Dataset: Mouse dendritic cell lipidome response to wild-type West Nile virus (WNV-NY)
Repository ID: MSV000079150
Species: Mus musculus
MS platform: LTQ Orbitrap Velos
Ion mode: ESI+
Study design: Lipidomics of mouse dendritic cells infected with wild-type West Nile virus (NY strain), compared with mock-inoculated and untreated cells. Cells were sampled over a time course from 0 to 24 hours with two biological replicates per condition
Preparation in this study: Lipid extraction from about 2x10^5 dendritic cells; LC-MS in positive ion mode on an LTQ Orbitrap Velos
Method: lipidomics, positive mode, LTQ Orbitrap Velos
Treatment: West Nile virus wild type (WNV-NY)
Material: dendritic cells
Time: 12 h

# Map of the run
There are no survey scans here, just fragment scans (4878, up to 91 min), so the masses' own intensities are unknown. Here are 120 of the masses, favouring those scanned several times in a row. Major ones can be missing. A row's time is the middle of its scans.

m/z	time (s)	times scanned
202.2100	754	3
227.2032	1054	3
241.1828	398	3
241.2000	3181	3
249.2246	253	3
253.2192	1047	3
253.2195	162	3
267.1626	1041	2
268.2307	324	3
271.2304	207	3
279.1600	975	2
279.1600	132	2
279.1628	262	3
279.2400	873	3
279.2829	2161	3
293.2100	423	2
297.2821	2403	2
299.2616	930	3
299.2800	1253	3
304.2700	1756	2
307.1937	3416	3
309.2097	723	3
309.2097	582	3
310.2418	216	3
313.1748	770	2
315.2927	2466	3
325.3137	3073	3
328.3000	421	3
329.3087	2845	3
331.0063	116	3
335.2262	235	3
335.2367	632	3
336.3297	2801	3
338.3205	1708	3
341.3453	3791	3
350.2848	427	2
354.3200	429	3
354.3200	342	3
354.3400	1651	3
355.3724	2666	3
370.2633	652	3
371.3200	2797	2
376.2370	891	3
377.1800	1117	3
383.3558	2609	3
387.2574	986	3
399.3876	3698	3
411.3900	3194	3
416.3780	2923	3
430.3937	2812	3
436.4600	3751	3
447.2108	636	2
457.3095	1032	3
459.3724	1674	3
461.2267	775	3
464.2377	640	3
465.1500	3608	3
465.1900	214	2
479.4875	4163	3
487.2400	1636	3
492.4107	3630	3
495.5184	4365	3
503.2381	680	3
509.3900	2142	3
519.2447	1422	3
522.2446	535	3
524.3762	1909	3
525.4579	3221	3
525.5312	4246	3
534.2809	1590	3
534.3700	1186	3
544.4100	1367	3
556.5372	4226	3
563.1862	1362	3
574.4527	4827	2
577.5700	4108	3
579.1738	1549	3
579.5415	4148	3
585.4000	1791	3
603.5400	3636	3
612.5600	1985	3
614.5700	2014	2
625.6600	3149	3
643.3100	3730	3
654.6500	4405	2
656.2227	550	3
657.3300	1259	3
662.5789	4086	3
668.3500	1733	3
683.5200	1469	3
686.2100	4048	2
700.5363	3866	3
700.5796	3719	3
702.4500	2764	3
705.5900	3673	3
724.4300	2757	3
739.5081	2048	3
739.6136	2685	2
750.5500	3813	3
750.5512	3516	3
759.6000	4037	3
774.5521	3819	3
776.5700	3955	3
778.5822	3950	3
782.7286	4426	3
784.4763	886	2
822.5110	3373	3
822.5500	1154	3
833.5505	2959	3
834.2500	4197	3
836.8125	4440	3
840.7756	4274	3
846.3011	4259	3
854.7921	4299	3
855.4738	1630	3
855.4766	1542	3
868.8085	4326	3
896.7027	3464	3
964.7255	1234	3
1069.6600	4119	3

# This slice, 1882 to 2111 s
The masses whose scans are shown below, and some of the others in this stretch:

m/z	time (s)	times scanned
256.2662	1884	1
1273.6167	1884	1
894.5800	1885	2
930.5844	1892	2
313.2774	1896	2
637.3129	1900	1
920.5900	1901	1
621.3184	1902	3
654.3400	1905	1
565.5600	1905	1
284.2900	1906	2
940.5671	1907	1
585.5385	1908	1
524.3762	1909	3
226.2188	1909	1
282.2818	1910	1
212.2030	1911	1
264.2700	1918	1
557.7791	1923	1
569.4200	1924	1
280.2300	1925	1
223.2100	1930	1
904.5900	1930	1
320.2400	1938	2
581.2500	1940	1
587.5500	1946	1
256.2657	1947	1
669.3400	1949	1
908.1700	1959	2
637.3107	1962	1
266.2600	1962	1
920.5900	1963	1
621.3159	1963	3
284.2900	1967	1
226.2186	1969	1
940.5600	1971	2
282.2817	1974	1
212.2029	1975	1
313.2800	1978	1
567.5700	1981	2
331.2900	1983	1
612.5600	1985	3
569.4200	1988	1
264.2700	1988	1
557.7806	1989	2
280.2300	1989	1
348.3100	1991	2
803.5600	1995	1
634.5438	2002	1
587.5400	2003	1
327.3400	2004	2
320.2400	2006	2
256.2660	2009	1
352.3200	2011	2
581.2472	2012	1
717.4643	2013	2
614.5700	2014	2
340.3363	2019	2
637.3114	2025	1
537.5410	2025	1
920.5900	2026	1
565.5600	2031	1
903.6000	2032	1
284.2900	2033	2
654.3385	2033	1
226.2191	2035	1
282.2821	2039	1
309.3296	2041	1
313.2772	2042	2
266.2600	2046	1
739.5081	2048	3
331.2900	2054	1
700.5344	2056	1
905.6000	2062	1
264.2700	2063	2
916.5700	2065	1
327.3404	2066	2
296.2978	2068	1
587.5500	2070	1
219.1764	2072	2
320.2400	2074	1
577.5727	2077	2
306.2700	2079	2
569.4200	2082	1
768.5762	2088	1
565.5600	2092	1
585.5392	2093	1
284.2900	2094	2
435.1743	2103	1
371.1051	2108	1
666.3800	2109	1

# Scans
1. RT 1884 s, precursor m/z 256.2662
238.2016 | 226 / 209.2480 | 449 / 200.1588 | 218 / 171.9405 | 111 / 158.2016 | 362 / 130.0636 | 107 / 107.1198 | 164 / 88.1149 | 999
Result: Best ion formula, uncertain: C16H34NO+. This scan alone may not settle the call.

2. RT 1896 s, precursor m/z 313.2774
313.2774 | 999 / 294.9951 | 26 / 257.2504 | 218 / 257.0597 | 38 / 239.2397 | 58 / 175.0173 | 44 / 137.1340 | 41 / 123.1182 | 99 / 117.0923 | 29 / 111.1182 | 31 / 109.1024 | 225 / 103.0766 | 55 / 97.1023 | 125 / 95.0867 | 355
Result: Likely the lipid MG 16:0 (C19H38O4, [M+H-H2O]+).

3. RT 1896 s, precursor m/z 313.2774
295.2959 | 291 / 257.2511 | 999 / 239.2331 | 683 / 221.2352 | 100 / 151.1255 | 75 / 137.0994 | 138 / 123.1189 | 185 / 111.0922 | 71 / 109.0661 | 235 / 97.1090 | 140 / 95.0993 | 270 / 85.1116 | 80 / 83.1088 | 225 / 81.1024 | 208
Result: Composition C19H37O3+; not identified further. This scan alone may not settle the call. Some main peaks are unassigned, so the spectrum may be mixed.

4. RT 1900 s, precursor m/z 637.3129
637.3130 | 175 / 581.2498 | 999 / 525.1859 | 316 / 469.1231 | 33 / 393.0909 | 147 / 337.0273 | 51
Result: Neutral losses: C4H8 to 581.2498. Formula candidates: C29H49O15+ 0.34.

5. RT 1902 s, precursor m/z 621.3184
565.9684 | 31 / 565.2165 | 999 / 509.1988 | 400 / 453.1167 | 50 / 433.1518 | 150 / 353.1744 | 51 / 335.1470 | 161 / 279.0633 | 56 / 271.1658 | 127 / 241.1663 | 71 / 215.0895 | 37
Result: Composition C33H51O7P2+; not identified further. This scan alone may not settle the call. Some main peaks are unassigned, so the spectrum may be mixed.

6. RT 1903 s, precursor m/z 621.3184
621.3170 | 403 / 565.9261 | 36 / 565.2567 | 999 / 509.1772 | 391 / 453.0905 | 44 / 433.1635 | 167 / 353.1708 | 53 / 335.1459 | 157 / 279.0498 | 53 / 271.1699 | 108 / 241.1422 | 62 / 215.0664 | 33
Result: Neutral losses: C4H8 to 565.2567. C33H51O7P2+; most likely C33H50O7P2 as [M+H]+. No structure assigned. Class: Benzene and substituted derivatives. This scan alone may not settle the call.
Chance of each structure for C33H50O7P2 [M+H]+: 29% CC(C)(C)c1ccc(OP2OCC3(CO2)COP(=O)(Oc2ccc(C(C)(C)C)cc2C(C)(C)C)OC3)c(C(C)(C)C)c1; 3% CC(C)(C)c1ccc(OP2(=O)OCC3(CO2)COP(=O)(c2ccc(C(C)(C)C)cc2C(C)(C)C)OC3)c(C(C)(C)C)c1 (in silico); 68% not listed

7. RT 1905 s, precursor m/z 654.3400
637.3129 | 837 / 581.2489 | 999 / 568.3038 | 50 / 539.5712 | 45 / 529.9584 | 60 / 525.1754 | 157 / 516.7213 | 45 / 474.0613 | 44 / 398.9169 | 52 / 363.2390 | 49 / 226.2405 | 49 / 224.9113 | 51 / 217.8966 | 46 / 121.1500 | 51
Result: Neutral losses: NH3 to 637.3129.

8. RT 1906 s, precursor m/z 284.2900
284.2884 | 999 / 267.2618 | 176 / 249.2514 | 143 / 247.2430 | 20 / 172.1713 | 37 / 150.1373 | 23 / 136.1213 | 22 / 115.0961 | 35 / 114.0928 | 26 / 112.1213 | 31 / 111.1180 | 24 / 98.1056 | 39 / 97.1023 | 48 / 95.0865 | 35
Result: Neutral losses: H2O + NH3 to 249.2514.

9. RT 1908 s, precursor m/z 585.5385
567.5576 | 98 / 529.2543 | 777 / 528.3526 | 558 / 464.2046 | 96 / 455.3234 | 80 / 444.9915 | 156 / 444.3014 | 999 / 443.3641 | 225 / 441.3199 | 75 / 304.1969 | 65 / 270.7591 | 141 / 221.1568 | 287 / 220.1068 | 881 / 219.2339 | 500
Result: Composition C36H70N2NaO2+; not identified further. This ion alone may not settle the call. Some main peaks are unassigned, so the spectrum may be mixed.

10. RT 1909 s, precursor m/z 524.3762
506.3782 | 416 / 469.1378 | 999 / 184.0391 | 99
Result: Best ion formula, uncertain: C26H55NO7P+. Some main peaks are unassigned, so the spectrum may be mixed.

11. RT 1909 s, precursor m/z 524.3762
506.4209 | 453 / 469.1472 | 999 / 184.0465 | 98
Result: Best ion formula, uncertain: C26H55NO7P+. This scan alone may not settle the call. Some main peaks are unassigned, so the spectrum may be mixed.

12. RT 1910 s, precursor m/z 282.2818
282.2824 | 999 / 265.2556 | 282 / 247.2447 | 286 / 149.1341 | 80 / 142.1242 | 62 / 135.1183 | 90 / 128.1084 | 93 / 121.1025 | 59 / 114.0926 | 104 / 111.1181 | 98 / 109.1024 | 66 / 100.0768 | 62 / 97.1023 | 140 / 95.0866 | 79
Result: Neutral losses: NH3 to 265.2556, H2O + NH3 to 247.2447. Tentatively the lipid FA 18:1 amide (C18H35NO, [M+H]+).

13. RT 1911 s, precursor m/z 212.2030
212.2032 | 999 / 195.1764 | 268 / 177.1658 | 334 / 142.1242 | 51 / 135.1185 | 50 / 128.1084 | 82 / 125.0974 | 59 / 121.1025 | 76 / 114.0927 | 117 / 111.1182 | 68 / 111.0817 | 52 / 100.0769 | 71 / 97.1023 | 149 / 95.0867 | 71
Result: Composition C13H26NO+; not identified further.

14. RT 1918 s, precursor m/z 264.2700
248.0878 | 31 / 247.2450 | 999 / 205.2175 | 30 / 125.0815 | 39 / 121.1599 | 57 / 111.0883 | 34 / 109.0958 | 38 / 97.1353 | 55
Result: Neutral losses: NH3 to 247.2450. Best ion formula, uncertain: C18H34N+.

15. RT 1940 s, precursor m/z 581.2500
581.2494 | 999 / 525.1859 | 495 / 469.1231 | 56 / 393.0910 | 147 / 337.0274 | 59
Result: Neutral losses: C4H8 to 525.1859. Formula candidates: C25H41O15+ 0.39.

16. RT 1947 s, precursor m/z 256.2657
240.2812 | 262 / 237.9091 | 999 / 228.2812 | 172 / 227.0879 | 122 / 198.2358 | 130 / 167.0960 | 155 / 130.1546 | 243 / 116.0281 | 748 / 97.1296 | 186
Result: Best ion formula, uncertain: C16H34NO+. This scan alone may not settle the call.

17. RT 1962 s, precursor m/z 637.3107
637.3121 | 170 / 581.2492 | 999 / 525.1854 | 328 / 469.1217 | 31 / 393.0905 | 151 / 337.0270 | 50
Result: Neutral losses: C4H8 to 581.2492. Formula candidates: C29H49O15+ 0.42.

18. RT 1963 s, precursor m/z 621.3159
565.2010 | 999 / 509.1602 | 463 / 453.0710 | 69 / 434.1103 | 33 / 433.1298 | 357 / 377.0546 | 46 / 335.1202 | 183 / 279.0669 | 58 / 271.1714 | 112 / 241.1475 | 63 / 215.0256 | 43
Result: Composition C33H51O7P2+; not identified further. This scan alone may not settle the call.

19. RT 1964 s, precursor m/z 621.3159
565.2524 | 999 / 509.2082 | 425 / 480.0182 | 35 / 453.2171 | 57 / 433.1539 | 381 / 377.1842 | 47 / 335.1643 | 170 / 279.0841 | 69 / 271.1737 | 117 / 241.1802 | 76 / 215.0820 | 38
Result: Neutral losses: C4H8 to 565.2524. C33H51O7P2+; most likely C33H50O7P2 as [M+H]+. No structure assigned. Class: Benzene and substituted derivatives. This scan alone may not settle the call.
Chance of each structure for C33H50O7P2 [M+H]+: 29% CC(C)(C)c1ccc(OP2OCC3(CO2)COP(=O)(Oc2ccc(C(C)(C)C)cc2C(C)(C)C)OC3)c(C(C)(C)C)c1; 3% CC(C)(C)c1ccc(OP2(=O)OCC3(CO2)COP(=O)(c2ccc(C(C)(C)C)cc2C(C)(C)C)OC3)c(C(C)(C)C)c1 (in silico); 68% not listed

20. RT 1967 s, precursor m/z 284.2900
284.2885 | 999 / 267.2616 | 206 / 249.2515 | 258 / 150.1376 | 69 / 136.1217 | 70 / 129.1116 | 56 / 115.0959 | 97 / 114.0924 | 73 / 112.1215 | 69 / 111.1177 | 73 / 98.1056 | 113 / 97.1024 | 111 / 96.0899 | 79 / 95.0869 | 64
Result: Neutral losses: H2O + NH3 to 249.2515.

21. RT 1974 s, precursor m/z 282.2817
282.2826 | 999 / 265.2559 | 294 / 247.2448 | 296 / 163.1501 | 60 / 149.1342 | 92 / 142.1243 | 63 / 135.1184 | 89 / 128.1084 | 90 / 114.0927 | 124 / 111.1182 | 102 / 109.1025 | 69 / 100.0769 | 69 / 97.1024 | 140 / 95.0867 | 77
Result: Neutral losses: NH3 to 265.2559, H2O + NH3 to 247.2448. Tentatively the lipid FA 18:1 amide (C18H35NO, [M+H]+).

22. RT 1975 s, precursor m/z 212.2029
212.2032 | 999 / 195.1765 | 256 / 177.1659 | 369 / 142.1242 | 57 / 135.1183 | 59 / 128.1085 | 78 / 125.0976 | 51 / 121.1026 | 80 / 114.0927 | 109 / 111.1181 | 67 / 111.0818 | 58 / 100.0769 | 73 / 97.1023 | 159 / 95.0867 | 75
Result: Composition C13H26NO+; not identified further.

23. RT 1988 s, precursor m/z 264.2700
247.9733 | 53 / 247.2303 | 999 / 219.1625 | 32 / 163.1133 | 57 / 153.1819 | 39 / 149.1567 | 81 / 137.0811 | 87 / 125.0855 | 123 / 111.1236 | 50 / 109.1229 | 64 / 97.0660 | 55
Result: Best ion formula, uncertain: C18H34N+. This ion alone may not settle the call.

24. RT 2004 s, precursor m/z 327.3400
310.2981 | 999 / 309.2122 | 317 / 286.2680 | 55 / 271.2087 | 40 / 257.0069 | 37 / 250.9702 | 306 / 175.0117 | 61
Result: Best ion formula, uncertain: C20H43N2O+. This scan alone may not settle the call.

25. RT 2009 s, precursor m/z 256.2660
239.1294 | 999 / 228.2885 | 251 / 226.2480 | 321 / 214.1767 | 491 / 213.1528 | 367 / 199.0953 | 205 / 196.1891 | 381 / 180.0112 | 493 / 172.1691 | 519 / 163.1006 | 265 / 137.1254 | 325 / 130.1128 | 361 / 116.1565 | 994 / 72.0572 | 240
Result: Best ion formula, uncertain: C16H34NO+. This scan alone may not settle the call.

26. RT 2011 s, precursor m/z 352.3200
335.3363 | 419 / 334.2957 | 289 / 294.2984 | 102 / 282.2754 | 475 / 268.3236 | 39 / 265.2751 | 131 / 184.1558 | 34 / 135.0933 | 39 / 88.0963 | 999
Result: Best ion formula, uncertain: C22H42NO2+. This scan alone may not settle the call. Some main peaks are unassigned, so the spectrum may be mixed.

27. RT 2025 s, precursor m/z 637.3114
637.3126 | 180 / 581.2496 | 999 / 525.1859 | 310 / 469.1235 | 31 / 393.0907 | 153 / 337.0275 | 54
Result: Neutral losses: C4H8 to 581.2496. Formula candidates: C29H49O15+ 0.38.

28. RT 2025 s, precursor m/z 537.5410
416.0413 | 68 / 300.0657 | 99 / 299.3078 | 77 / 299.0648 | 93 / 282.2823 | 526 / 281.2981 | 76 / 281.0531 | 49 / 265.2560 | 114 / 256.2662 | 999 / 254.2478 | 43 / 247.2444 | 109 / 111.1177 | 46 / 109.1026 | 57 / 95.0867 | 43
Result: Formula candidates: C34H69N2O2+ 0.09.

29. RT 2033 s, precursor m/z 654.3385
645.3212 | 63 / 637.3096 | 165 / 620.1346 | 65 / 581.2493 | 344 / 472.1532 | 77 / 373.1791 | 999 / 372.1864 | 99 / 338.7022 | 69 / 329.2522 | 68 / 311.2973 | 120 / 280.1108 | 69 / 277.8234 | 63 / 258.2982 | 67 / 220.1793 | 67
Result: Neutral losses: NH3 to 637.3096. Formula candidates: C42H44N3O4+ 0.11.

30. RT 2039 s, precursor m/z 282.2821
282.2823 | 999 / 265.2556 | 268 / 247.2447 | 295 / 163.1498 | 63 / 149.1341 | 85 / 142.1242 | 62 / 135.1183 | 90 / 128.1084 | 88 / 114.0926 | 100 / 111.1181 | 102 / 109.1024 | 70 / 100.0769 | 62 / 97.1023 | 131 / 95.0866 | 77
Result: Neutral losses: NH3 to 265.2556, H2O + NH3 to 247.2447. Tentatively the lipid FA 18:1 amide (C18H35NO, [M+H]+).

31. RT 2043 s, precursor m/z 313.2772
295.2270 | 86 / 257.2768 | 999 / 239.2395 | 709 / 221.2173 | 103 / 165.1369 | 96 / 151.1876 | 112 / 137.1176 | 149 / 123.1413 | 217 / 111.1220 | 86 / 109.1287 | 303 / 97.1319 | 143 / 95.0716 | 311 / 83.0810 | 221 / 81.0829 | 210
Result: Best ion formula, uncertain: C19H37O3+. This scan alone may not settle the call. Some main peaks are unassigned, so the spectrum may be mixed.

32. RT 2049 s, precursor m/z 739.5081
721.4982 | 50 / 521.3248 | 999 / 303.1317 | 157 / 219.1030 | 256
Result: Formula candidates: C40H72N2O8P+ 0.24.

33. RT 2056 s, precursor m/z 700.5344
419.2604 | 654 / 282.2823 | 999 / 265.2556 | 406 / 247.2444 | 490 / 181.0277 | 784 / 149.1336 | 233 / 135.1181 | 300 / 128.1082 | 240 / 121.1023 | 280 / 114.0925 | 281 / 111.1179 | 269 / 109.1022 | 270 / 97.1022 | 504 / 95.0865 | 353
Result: Fragments with one fitting formula: 111.1179 C8H15+, 97.1022 C7H13+. Formula candidates: C39H75NO7P+ 0.21.

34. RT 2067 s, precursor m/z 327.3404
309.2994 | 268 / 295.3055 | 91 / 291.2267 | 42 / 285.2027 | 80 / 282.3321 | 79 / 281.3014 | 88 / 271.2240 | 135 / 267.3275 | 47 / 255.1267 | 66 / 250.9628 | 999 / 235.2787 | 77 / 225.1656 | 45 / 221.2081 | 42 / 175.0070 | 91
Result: Composition C20H43N2O+; not identified further. This scan alone may not settle the call. Some main peaks are unassigned, so the spectrum may be mixed.

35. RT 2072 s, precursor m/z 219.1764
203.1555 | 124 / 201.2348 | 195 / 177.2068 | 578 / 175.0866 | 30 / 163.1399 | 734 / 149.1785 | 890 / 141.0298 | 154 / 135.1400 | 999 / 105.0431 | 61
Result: Best ion formula, uncertain: C15H23O+. This scan alone may not settle the call. Some main peaks are unassigned, so the spectrum may be mixed.

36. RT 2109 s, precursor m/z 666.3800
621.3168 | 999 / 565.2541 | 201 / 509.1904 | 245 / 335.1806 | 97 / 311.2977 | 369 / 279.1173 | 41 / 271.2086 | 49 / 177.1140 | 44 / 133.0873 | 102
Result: Formula candidates: C31H56NO14+ 0.08.

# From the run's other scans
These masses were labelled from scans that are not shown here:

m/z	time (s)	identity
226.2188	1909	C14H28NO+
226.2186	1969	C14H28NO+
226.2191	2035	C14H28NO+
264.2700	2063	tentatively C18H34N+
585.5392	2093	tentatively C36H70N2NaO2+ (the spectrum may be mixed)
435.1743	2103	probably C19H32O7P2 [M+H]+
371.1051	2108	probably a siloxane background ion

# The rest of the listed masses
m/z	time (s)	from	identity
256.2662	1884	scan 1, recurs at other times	tentatively C16H34NO+ (perhaps background, or a peak's tail)
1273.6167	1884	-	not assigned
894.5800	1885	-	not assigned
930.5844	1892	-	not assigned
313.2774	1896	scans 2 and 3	likely MG 16:0, C19H38O4 [M+H-H2O]+
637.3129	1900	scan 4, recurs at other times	not assigned (perhaps background, or a peak's tail)
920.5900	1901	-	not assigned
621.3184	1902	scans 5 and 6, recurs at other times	probably C33H50O7P2 [M+H]+ (perhaps background, or a peak's tail)
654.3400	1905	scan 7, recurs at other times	not assigned (perhaps background, or a peak's tail)
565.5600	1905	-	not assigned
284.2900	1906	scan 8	not assigned
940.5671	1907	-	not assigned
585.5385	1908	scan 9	probably C36H70N2NaO2+ (the spectrum may be mixed)
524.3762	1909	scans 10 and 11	tentatively C26H55NO7P+ (the spectrum may be mixed)
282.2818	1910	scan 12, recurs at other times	tentatively FA 18:1 amide, C18H35NO [M+H]+, usually a lab contaminant (perhaps background, or a peak's tail)
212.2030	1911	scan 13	C13H26NO+
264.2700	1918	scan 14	tentatively C18H34N+
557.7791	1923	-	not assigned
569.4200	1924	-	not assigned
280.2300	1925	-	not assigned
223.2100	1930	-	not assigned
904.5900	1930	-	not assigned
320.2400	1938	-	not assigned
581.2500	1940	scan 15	not assigned
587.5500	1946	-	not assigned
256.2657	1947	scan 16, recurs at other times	tentatively C16H34NO+ (perhaps background, or a peak's tail)
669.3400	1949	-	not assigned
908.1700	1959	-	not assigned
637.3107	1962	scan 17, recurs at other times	not assigned (perhaps background, or a peak's tail)
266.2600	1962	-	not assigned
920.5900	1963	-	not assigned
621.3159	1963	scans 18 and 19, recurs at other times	probably C33H50O7P2 [M+H]+ (perhaps background, or a peak's tail)
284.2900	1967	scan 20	not assigned
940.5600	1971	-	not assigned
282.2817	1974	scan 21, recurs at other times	tentatively FA 18:1 amide, C18H35NO [M+H]+, usually a lab contaminant (perhaps background, or a peak's tail)
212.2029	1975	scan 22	C13H26NO+
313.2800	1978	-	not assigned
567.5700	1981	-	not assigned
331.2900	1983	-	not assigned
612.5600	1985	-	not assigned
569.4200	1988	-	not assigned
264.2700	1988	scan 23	tentatively C18H34N+
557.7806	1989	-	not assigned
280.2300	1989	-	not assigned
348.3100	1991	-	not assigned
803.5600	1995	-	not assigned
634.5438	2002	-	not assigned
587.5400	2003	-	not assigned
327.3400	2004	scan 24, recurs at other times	tentatively C20H43N2O+ (perhaps background, or a peak's tail)
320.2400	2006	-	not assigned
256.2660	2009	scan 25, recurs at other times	tentatively C16H34NO+ (perhaps background, or a peak's tail)
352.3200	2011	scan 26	tentatively C22H42NO2+ (the spectrum may be mixed)
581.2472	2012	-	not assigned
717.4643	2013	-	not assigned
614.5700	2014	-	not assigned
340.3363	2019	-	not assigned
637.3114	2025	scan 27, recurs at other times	not assigned (perhaps background, or a peak's tail)
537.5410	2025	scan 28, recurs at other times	not assigned (perhaps background, or a peak's tail)
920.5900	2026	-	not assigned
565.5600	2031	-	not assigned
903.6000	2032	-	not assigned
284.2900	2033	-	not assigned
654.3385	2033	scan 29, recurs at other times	not assigned (perhaps background, or a peak's tail)
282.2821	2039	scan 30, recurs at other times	tentatively FA 18:1 amide, C18H35NO [M+H]+, usually a lab contaminant (perhaps background, or a peak's tail)
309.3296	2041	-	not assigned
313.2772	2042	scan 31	tentatively C19H37O3+ (the spectrum may be mixed)
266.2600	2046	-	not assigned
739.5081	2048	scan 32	not assigned
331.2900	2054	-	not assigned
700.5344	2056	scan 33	not assigned
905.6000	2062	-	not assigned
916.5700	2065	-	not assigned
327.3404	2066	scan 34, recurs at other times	probably C20H43N2O+ (the spectrum may be mixed) (perhaps background, or a peak's tail)
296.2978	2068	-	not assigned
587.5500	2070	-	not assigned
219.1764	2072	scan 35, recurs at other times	tentatively C15H23O+ (the spectrum may be mixed) (perhaps background, or a peak's tail)
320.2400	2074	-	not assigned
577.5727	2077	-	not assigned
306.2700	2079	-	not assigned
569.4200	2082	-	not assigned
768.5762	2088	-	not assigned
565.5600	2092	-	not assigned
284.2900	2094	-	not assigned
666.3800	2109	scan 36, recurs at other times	not assigned (perhaps background, or a peak's tail)